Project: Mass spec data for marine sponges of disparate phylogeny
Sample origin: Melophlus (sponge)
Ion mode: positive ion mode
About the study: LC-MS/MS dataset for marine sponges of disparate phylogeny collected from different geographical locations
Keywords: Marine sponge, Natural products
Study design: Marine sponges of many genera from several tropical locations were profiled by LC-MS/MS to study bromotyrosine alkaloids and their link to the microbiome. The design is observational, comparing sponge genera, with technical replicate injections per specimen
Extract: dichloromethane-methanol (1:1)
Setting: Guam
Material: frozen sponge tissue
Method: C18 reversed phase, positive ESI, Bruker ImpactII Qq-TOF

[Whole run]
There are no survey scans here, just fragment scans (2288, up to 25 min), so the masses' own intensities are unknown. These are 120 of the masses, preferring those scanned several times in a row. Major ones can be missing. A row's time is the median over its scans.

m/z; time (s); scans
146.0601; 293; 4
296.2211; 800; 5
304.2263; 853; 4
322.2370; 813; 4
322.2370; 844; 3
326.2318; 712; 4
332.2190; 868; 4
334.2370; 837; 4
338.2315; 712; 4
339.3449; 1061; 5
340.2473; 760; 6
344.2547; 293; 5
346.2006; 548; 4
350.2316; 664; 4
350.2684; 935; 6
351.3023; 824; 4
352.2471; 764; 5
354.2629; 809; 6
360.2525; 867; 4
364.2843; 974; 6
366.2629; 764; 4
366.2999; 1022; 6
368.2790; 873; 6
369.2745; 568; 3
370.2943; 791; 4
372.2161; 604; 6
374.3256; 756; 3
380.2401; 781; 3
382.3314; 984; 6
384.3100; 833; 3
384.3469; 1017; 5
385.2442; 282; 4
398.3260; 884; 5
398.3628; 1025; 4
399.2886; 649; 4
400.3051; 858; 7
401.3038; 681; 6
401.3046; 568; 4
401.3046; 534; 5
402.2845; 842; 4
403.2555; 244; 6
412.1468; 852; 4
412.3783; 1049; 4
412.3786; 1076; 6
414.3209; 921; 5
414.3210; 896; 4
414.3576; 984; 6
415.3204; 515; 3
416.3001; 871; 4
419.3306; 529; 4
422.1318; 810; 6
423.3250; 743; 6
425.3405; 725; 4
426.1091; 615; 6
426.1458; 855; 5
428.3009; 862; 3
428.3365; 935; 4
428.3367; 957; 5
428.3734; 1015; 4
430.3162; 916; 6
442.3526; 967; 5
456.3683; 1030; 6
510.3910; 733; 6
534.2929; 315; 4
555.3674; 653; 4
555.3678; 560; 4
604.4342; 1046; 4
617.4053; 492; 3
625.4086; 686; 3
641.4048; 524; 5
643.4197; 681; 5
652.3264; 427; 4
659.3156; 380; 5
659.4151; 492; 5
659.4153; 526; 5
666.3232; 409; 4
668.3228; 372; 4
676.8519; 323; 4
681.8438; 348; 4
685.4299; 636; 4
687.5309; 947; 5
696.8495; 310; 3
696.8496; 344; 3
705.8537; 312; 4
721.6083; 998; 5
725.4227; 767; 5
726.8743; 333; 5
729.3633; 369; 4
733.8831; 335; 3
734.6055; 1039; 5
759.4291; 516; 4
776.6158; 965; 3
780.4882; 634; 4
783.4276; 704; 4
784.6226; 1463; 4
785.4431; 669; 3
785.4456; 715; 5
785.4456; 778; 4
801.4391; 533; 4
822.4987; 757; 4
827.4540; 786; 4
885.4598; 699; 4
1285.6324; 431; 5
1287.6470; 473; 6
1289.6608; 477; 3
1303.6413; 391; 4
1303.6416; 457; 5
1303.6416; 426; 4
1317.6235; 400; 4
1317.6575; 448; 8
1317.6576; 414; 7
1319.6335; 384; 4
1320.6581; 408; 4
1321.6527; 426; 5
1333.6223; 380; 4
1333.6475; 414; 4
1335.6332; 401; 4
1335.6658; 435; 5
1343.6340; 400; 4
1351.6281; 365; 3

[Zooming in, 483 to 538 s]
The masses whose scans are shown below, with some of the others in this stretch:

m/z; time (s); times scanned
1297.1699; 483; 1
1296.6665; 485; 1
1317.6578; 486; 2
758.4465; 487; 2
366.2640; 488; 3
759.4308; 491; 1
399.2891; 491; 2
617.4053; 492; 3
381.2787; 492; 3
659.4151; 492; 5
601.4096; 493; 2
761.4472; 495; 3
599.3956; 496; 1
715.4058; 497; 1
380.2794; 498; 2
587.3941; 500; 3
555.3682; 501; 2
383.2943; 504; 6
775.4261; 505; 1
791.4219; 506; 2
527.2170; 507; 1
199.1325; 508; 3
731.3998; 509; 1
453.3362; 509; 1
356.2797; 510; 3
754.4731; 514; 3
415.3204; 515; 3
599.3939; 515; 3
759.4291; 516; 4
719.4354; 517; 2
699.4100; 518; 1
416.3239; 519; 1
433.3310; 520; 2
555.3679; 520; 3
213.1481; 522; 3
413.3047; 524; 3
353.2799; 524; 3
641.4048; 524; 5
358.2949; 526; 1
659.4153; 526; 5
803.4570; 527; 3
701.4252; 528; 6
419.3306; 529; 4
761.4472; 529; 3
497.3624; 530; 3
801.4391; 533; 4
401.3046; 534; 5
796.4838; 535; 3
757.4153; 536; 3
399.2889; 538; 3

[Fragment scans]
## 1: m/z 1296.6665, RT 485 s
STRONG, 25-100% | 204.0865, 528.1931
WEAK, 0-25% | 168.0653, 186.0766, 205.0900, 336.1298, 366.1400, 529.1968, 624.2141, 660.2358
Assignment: Ion formula probably C60H102N3O27+. Estimated probability 0.58.
Peak formulas, by exact mass:
- 168.0653 = C8H10NO3+
- 186.0766 = C8H12NO4+
- 204.0865 = C8H14NO5+
- 336.1298 = C13H22NO9+
- 366.1400 = C14H24NO10+
Possible structures for C60H98N2O27 [M+NH4]+ (probability):
- CC(=O)NC1C(COC2OC(CO)C(O)C(O)C2OC2OC(CO)C(O)C(O)C2O)OC(OC2C(OC3CCC4(C)C5=C(CCC4C3)C3CCC(C(C)CC(=O)CC(C)(C)O)C3(C)CC5)OCC(OC3OC(CO)C(O)C(O)C3NC(C)=O)C2O)C(O)C1O 0.20
- other 0.80

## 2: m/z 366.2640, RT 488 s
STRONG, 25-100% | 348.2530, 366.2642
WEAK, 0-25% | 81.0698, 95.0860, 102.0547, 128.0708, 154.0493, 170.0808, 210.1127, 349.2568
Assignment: Ion formula probably C21H36NO4+. Estimated probability 0.61.
Peak formulas, by exact mass:
- 81.0698 = C6H9+
- 95.0860 = C7H11+
- 102.0547 = C4H8NO2+
- 128.0708 = C6H10NO2+
- 154.0493 = C7H8NO3+
- 170.0808 = C8H12NO3+
- 210.1127 = C11H16NO3+
- 348.2530 = C21H34NO3+ loss of H2O
- 366.2642 = C21H36NO4+ (precursor)

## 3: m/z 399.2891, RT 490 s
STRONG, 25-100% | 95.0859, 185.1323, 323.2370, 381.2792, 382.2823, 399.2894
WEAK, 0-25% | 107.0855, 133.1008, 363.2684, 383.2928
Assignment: The ion is C26H39O3+. Estimated probability 1.00.
Peak formulas, by exact mass:
- 95.0859 = C7H11+
- 107.0855 = C8H11+
- 133.1008 = C10H13+
- 185.1323 = C14H17+
- 323.2370 = C23H31O+ loss of C3H8O2
- 363.2684 = C26H35O+ loss of 2 H2O
- 381.2792 = C26H37O2+ loss of H2O
- 399.2894 = C26H39O3+ (precursor)

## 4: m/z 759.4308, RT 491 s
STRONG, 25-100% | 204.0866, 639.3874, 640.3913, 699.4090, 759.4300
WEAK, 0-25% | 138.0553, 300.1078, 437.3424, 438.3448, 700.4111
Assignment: Likely formula C40H64O12 ([M+Na]+, ion C40H64NaO12+). Estimated probability 0.74.
Peak formulas, by exact mass:
- 437.3424 = C30H45O2+
- 438.3448 = C28H47NaO2+•
- 759.4300 = C40H64NaO12+ (precursor)

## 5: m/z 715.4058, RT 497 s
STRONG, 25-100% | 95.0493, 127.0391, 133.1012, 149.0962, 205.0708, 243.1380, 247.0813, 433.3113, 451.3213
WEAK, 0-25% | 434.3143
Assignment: Ion formula probably C40H59O11+. Estimated probability 0.65.
Peak formulas, by exact mass:
- 95.0493 = C6H7O+
- 127.0391 = C6H7O3+
- 133.1012 = C10H13+
- 149.0962 = C10H13O+
- 205.0708 = C8H13O6+
- 243.1380 = C16H19O2+
- 247.0813 = C10H15O7+
- 433.3113 = C30H41O2+
- 451.3213 = C30H43O3+

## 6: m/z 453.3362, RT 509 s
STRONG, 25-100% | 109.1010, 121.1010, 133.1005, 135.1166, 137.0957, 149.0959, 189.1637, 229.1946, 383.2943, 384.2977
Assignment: The ion is C30H45O3+. Estimated probability 0.99.
Peak formulas, by exact mass:
- 109.1010 = C8H13+
- 121.1010 = C9H13+
- 133.1005 = C10H13+
- 135.1166 = C10H15+
- 137.0957 = C9H13O+
- 149.0959 = C10H13O+
- 189.1637 = C14H21+
- 229.1946 = C17H25+
- 383.2943 = C26H39O2+ loss of C4H6O

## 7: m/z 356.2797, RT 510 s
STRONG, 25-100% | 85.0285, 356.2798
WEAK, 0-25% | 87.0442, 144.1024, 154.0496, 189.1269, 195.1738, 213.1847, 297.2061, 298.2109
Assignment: acylcarnitine; CAR 13:1; C20H37NO4; [M+H]+.
Peak formulas, by exact mass:
- 85.0285 = C4H5O2+
- 87.0442 = C4H7O2+
- 144.1024 = C7H14NO2+
- 154.0496 = C7H8NO3+
- 189.1269 = C13H17O+
- 195.1738 = C13H23O+
- 213.1847 = C13H25O2+
- 297.2061 = C17H29O4+ loss of C3H9N
- 356.2798 = C20H38NO4+ (precursor)

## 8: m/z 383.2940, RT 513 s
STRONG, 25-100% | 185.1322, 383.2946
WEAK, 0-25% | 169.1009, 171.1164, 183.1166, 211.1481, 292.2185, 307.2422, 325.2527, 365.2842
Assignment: The ion is C26H39O2+. Estimated probability 1.00.
Peak formulas, by exact mass:
- 169.1009 = C13H13+
- 171.1164 = C13H15+
- 183.1166 = C14H15+
- 185.1322 = C14H17+
- 211.1481 = C16H19+
- 292.2185 = C22H28+•
- 307.2422 = C23H31+ loss of C3H8O2
- 325.2527 = C23H33O+ loss of C3H6O
- 365.2842 = C26H37O+ loss of H2O
- 383.2946 = C26H39O2+ (precursor)

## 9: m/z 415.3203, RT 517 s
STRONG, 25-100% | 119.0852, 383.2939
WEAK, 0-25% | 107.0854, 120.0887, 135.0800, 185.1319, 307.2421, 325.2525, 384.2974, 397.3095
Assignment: The ion is C27H43O3+. Estimated probability 1.00.
Peak formulas, by exact mass:
- 107.0854 = C8H11+
- 119.0852 = C9H11+
- 135.0800 = C9H11O+
- 185.1319 = C14H17+
- 325.2525 = C23H33O+ loss of C4H10O2
- 383.2939 = C26H39O2+ loss of CH4O
- 397.3095 = C27H41O2+ loss of H2O

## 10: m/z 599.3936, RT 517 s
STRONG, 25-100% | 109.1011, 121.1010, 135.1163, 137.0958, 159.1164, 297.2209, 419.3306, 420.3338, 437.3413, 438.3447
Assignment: The ion is C36H55O7+. Estimated probability 0.98.
Peak formulas, by exact mass:
- 109.1011 = C8H13+
- 121.1010 = C9H13+
- 135.1163 = C10H15+
- 137.0958 = C9H13O+
- 159.1164 = C12H15+
- 297.2209 = C21H29O+
- 419.3306 = C30H43O+
- 437.3413 = C30H45O2+

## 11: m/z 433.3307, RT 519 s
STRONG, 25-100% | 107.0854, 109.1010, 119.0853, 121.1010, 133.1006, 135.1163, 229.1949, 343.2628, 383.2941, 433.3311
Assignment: The ion is C27H45O4+. Estimated probability 1.00.
Peak formulas, by exact mass:
- 107.0854 = C8H11+
- 109.1010 = C8H13+
- 119.0853 = C9H11+
- 121.1010 = C9H13+
- 133.1006 = C10H13+
- 135.1163 = C10H15+
- 229.1949 = C17H25+
- 343.2628 = C23H35O2+ loss of C4H10O2
- 383.2941 = C26H39O2+
- 433.3311 = C27H45O4+ (precursor)

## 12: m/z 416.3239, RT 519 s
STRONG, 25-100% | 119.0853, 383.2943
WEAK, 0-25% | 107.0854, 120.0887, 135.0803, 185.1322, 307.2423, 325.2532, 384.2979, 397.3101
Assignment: Ion formula probably C27H43O3+. What was isolated is the M+1 isotope of that ion. Estimated probability 0.81.

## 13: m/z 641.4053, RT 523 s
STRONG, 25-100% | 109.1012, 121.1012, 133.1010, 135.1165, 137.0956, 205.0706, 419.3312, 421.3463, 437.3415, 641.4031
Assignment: Ion formula probably C38H57O8+. Estimated probability 0.81.
Peak formulas, by exact mass:
- 109.1012 = C8H13+
- 121.1012 = C9H13+
- 133.1010 = C10H13+
- 135.1165 = C10H15+
- 137.0956 = C9H13O+
- 205.0706 = C8H13O6+
- 419.3312 = C30H43O+
- 421.3463 = C30H45O+
- 437.3415 = C30H45O2+
- 641.4031 = C38H57O8+ (precursor)

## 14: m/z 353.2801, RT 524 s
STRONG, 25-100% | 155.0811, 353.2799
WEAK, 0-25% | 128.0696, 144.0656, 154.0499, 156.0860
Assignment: Ranked ion formulas (unconfirmed): C20H37N2O3+ 0.63. The first would be C20H36N2O3 as [M+H]+. Assuming C20H37N2O3+: assigned product ions: 155.0811 C7H11N2O2+, 154.0499 C7H8NO3+, 144.0656 C6H10NO3+, 128.0696 C6H10NO2+.

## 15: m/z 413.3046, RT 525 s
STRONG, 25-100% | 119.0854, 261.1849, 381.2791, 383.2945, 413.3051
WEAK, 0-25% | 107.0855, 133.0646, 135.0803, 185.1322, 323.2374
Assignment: The ion is C27H41O3+. Estimated probability 1.00.
Peak formulas, by exact mass:
- 107.0855 = C8H11+
- 119.0854 = C9H11+
- 133.0646 = C9H9O+
- 135.0803 = C9H11O+
- 185.1322 = C14H17+
- 261.1849 = C17H25O2+
- 323.2374 = C23H31O+ loss of C4H10O2
- 381.2791 = C26H37O2+ loss of CH4O
- 383.2945 = C26H39O2+ loss of CH2O
- 413.3051 = C27H41O3+ (precursor)

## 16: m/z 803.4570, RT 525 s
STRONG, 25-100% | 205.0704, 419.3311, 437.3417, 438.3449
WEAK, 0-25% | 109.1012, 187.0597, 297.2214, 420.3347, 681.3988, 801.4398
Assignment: Ion formula probably C44H67O13+. Estimated probability 0.68.
Peak formulas, by exact mass:
- 109.1012 = C8H13+
- 187.0597 = C8H11O5+
- 205.0704 = C8H13O6+
- 297.2214 = C21H29O+
- 419.3311 = C30H43O+
- 437.3417 = C30H45O2+
- 681.3988 = C40H57O9+

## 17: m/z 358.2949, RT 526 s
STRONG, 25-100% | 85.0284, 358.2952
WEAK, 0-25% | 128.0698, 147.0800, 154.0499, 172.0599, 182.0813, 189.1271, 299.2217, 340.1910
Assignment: Ion formula probably C20H40NO4+. This scan alone may not settle the call. Estimated probability 0.81.
Peak formulas, by exact mass:
- 85.0284 = C4H5O2+
- 128.0698 = C6H10NO2+
- 147.0800 = C10H11O+
- 189.1271 = C13H17O+
- 299.2217 = C17H31O4+ loss of C3H9N
- 358.2952 = C20H40NO4+ (precursor)

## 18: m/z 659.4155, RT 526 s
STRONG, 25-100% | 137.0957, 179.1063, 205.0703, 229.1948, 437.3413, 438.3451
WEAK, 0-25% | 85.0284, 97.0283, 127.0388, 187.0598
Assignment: Likely formula C38H58O9 ([M+H]+, ion C38H59O9+). Estimated probability 0.87.
Peak formulas, by exact mass:
- 85.0284 = C4H5O2+
- 97.0283 = C5H5O2+
- 127.0388 = C6H7O3+
- 137.0957 = C9H13O+
- 179.1063 = C11H15O2+
- 187.0598 = C8H11O5+
- 205.0703 = C8H13O6+
- 229.1948 = C17H25+
- 437.3413 = C30H45O2+

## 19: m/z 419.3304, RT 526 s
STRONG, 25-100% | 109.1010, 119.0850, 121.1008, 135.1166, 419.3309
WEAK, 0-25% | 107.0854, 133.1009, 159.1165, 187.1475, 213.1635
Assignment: Ion formula probably C30H43O+. Estimated probability 0.76.
Peak formulas, by exact mass:
- 107.0854 = C8H11+
- 109.1010 = C8H13+
- 119.0850 = C9H11+
- 121.1008 = C9H13+
- 133.1009 = C10H13+
- 135.1166 = C10H15+
- 159.1165 = C12H15+
- 187.1475 = C14H19+
- 213.1635 = C16H21+
- 419.3309 = C30H43O+ (precursor)

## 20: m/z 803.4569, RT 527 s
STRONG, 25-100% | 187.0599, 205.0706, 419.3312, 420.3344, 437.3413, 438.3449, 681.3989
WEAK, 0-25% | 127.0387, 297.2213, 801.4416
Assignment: Ion formula probably C44H67O13+. Estimated probability 0.68.
Peak formulas, by exact mass:
- 127.0387 = C6H7O3+
- 187.0599 = C8H11O5+
- 205.0706 = C8H13O6+
- 297.2213 = C21H29O+
- 419.3312 = C30H43O+
- 437.3413 = C30H45O2+
- 681.3989 = C40H57O9+

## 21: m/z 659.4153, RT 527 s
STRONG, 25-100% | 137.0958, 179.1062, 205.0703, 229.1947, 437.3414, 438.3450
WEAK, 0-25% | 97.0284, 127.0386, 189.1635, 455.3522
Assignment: Likely formula C38H58O9 ([M+H]+, ion C38H59O9+). Estimated probability 0.87.
Peak formulas, by exact mass:
- 97.0284 = C5H5O2+
- 127.0386 = C6H7O3+
- 137.0958 = C9H13O+
- 179.1062 = C11H15O2+
- 189.1635 = C14H21+
- 205.0703 = C8H13O6+
- 229.1947 = C17H25+
- 437.3414 = C30H45O2+
- 455.3522 = C30H47O3+

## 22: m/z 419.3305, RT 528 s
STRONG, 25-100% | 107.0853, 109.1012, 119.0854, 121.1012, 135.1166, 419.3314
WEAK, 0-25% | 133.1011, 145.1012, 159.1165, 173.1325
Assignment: Ion formula probably C30H43O+. Estimated probability 0.76.
Peak formulas, by exact mass:
- 107.0853 = C8H11+
- 109.1012 = C8H13+
- 119.0854 = C9H11+
- 121.1012 = C9H13+
- 133.1011 = C10H13+
- 135.1166 = C10H15+
- 145.1012 = C11H13+
- 159.1165 = C12H15+
- 173.1325 = C13H17+
- 419.3314 = C30H43O+ (precursor)

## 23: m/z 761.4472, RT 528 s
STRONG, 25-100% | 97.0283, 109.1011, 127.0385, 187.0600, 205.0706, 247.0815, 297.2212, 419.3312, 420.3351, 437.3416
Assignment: Likely formula C42H64O12 ([M+H]+, ion C42H65O12+). Estimated probability 0.76. Likely class: Prenol lipids.
Peak formulas, by exact mass:
- 97.0283 = C5H5O2+
- 109.1011 = C8H13+
- 127.0385 = C6H7O3+
- 187.0600 = C8H11O5+
- 205.0706 = C8H13O6+
- 247.0815 = C10H15O7+
- 297.2212 = C21H29O+
- 419.3312 = C30H43O+
- 437.3416 = C30H45O2+

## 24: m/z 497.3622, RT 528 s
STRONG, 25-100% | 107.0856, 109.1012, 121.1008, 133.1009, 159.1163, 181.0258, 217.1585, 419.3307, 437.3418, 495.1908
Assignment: The ion is C32H49O4+. Estimated probability 1.00. Likely class: Prenol lipids.
Peak formulas, by exact mass:
- 107.0856 = C8H11+
- 109.1012 = C8H13+
- 121.1008 = C9H13+
- 133.1009 = C10H13+
- 159.1163 = C12H15+
- 217.1585 = C15H21O+
- 419.3307 = C30H43O+ loss of C2H6O3
- 437.3418 = C30H45O2+ loss of C2H4O2

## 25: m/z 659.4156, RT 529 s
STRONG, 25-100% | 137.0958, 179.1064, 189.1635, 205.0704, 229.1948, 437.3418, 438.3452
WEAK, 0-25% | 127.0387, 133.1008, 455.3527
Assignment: Likely formula C38H58O9 ([M+H]+, ion C38H59O9+). Estimated probability 0.87.
Peak formulas, by exact mass:
- 127.0387 = C6H7O3+
- 133.1008 = C10H13+
- 137.0958 = C9H13O+
- 179.1064 = C11H15O2+
- 189.1635 = C14H21+
- 205.0704 = C8H13O6+
- 229.1948 = C17H25+
- 437.3418 = C30H45O2+
- 455.3527 = C30H47O3+

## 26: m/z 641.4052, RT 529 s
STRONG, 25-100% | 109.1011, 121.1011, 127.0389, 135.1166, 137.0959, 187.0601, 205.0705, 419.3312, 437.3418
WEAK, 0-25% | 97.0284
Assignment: Appears at about the same time as scan 18, and the two masses fit one molecule, C38H58O9, as [M+H]+ there and [M+H-H2O]+ here. The ion is then C38H57O8+.
Peak formulas, by exact mass:
- 97.0284 = C5H5O2+
- 109.1011 = C8H13+
- 121.1011 = C9H13+
- 127.0389 = C6H7O3+
- 135.1166 = C10H15+
- 137.0959 = C9H13O+
- 187.0601 = C8H11O5+
- 205.0705 = C8H13O6+
- 419.3312 = C30H43O+
- 437.3418 = C30H45O2+

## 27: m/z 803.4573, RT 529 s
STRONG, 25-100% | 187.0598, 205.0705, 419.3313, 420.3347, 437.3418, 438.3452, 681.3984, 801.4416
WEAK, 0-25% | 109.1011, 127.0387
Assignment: Ion formula probably C44H67O13+. Estimated probability 0.68.
Peak formulas, by exact mass:
- 109.1011 = C8H13+
- 127.0387 = C6H7O3+
- 187.0598 = C8H11O5+
- 205.0705 = C8H13O6+
- 419.3313 = C30H43O+
- 437.3418 = C30H45O2+
- 681.3984 = C40H57O9+

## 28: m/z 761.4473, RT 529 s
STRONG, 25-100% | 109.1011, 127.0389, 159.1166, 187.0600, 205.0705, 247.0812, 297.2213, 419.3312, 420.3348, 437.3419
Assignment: Likely formula C42H64O12 ([M+H]+, ion C42H65O12+). Estimated probability 0.76. Likely class: Prenol lipids.
Peak formulas, by exact mass:
- 109.1011 = C8H13+
- 127.0389 = C6H7O3+
- 159.1166 = C12H15+
- 187.0600 = C8H11O5+
- 205.0705 = C8H13O6+
- 247.0812 = C10H15O7+
- 297.2213 = C21H29O+
- 419.3312 = C30H43O+
- 437.3419 = C30H45O2+

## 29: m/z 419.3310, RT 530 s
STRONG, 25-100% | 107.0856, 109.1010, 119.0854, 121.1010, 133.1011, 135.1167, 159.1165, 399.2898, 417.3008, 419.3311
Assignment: Ion formula probably C30H43O+. Estimated probability 0.76.
Peak formulas, by exact mass:
- 107.0856 = C8H11+
- 109.1010 = C8H13+
- 119.0854 = C9H11+
- 121.1010 = C9H13+
- 133.1011 = C10H13+
- 135.1167 = C10H15+
- 159.1165 = C12H15+
- 419.3311 = C30H43O+ (precursor)

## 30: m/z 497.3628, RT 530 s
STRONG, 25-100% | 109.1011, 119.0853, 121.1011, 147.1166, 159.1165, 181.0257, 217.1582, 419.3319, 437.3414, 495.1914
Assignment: The ion is C32H49O4+. Estimated probability 0.97.
Peak formulas, by exact mass:
- 109.1011 = C8H13+
- 119.0853 = C9H11+
- 121.1011 = C9H13+
- 147.1166 = C11H15+
- 159.1165 = C12H15+
- 217.1582 = C15H21O+
- 419.3319 = C30H43O+ loss of C2H6O3
- 437.3414 = C30H45O2+ loss of C2H4O2

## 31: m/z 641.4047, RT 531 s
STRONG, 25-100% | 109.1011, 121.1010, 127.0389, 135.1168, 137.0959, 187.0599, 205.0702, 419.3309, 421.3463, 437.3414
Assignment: Appears at about the same time as scan 18, and together they fit one molecule, C38H58O9, as [M+H]+ there and [M+H-H2O]+ here. That would make the ion C38H57O8+.
Peak formulas, by exact mass:
- 109.1011 = C8H13+
- 121.1010 = C9H13+
- 127.0389 = C6H7O3+
- 135.1168 = C10H15+
- 137.0959 = C9H13O+
- 187.0599 = C8H11O5+
- 205.0702 = C8H13O6+
- 419.3309 = C30H43O+
- 421.3463 = C30H45O+
- 437.3414 = C30H45O2+

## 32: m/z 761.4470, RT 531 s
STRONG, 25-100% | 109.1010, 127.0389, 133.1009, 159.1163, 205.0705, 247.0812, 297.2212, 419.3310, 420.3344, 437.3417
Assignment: Likely formula C42H64O12 ([M+H]+, ion C42H65O12+). Estimated probability 0.76. Likely class: Prenol lipids.
Peak formulas, by exact mass:
- 109.1010 = C8H13+
- 127.0389 = C6H7O3+
- 133.1009 = C10H13+
- 159.1163 = C12H15+
- 205.0705 = C8H13O6+
- 247.0812 = C10H15O7+
- 297.2212 = C21H29O+
- 419.3310 = C30H43O+
- 437.3417 = C30H45O2+

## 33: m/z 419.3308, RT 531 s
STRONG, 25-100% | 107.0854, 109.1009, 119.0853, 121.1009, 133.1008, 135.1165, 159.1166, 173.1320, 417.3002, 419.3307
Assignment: Ion formula probably C30H43O+. Estimated probability 0.76.
Peak formulas, by exact mass:
- 107.0854 = C8H11+
- 109.1009 = C8H13+
- 119.0853 = C9H11+
- 121.1009 = C9H13+
- 133.1008 = C10H13+
- 135.1165 = C10H15+
- 159.1166 = C12H15+
- 173.1320 = C13H17+
- 419.3307 = C30H43O+ (precursor)

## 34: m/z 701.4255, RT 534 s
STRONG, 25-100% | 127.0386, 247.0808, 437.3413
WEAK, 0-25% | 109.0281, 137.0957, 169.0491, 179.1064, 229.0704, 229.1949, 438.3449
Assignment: Likely formula C40H60O10 ([M+H]+, ion C40H61O10+). Estimated probability 0.87.
Peak formulas, by exact mass:
- 109.0281 = C6H5O2+
- 127.0386 = C6H7O3+
- 137.0957 = C9H13O+
- 169.0491 = C8H9O4+
- 179.1064 = C11H15O2+
- 229.0704 = C10H13O6+
- 229.1949 = C17H25+
- 247.0808 = C10H15O7+
- 437.3413 = C30H45O2+

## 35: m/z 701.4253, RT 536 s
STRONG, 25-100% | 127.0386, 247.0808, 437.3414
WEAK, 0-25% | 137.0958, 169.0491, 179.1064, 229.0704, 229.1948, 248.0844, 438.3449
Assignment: Likely formula C40H60O10 ([M+H]+, ion C40H61O10+). Estimated probability 0.87.
Peak formulas, by exact mass:
- 127.0386 = C6H7O3+
- 137.0958 = C9H13O+
- 169.0491 = C8H9O4+
- 179.1064 = C11H15O2+
- 229.0704 = C10H13O6+
- 229.1948 = C17H25+
- 247.0808 = C10H15O7+
- 437.3414 = C30H45O2+

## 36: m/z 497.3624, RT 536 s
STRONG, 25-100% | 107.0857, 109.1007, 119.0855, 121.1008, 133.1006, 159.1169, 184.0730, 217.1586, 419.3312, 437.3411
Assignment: Mass differences fit C2H4O2 to 437.3411. Fragments with one fitting formula: 159.1169 C12H15+, 133.1006 C10H13+, 121.1008 C9H13+, 119.0855 C9H11+, 109.1007 C8H13+, 107.0857 C8H11+.

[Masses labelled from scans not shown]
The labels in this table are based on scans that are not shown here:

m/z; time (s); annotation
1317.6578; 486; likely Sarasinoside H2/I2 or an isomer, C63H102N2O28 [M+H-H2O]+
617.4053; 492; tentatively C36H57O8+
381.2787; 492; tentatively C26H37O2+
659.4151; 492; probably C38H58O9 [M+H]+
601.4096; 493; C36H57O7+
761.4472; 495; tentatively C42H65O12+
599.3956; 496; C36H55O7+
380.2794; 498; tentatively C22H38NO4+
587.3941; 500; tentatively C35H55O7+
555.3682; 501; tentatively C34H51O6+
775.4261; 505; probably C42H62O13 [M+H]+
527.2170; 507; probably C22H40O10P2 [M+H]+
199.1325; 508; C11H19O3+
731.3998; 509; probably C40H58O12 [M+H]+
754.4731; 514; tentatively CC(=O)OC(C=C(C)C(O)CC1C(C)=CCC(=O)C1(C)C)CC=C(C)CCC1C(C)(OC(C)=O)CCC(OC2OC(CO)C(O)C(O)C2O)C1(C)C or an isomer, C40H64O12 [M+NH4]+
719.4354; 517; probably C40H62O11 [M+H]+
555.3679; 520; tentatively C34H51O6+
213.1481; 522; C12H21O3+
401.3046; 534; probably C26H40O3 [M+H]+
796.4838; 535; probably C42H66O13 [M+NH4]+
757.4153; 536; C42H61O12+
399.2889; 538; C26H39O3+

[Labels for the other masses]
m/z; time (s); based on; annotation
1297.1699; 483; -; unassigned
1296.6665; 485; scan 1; tentatively C60H102N3O27+
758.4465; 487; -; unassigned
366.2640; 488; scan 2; tentatively C21H36NO4+
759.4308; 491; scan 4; probably C40H64O12 [M+Na]+
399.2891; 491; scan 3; C26H39O3+
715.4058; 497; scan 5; tentatively C40H59O11+
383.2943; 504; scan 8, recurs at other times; C26H39O2+ (perhaps background, or a peak's tail)
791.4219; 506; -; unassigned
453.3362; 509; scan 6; C30H45O3+
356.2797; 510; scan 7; CAR 13:1, C20H37NO4 [M+H]+
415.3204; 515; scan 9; C27H43O3+
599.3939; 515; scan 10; C36H55O7+
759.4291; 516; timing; probably [M+Na]+ of the molecule that gives 754.4731 (C40H64O12)
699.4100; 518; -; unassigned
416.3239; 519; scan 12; perhaps an isotope peak of C27H43O3+
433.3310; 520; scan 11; C27H45O4+
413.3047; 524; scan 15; C27H41O3+
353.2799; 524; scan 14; unassigned
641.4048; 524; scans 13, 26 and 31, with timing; probably [M+H-H2O]+ of the molecule that gives 659.4153 (C38H58O9)
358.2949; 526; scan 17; tentatively C20H40NO4+
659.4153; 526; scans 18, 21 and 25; probably C38H58O9 [M+H]+
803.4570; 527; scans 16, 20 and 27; tentatively C44H67O13+
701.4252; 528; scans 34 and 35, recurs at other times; probably C40H60O10 [M+H]+ (perhaps background, or a peak's tail)
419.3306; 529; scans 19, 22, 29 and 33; tentatively C30H43O+
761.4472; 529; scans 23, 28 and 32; probably C42H64O12 [M+H]+
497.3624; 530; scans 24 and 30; C32H49O4+
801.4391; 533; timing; probably [M+Na]+ of the molecule that gives 796.4838 (C42H66O13)

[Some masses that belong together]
- At 514 s, 2 masses probably come from one molecule, tentatively CC(=O)OC(C=C(C)C(O)CC1C(C)=CCC(=O)C1(C)C)CC=C(C)CCC1C(C)(OC(C)=O)CCC(OC2OC(CO)C(O)C(O)C2O)C1(C)C or an isomer (C40H64O12): 754.4731 [M+NH4]+ and 759.4291 [M+Na]+.
- At 526 s, 2 masses probably come from one molecule, C38H58O9: 659.4153 [M+H]+ and 641.4048 [M+H-H2O]+.
- At 535 s, 2 masses probably come from one molecule, C42H66O13: 796.4838 [M+NH4]+ and 801.4391 [M+Na]+.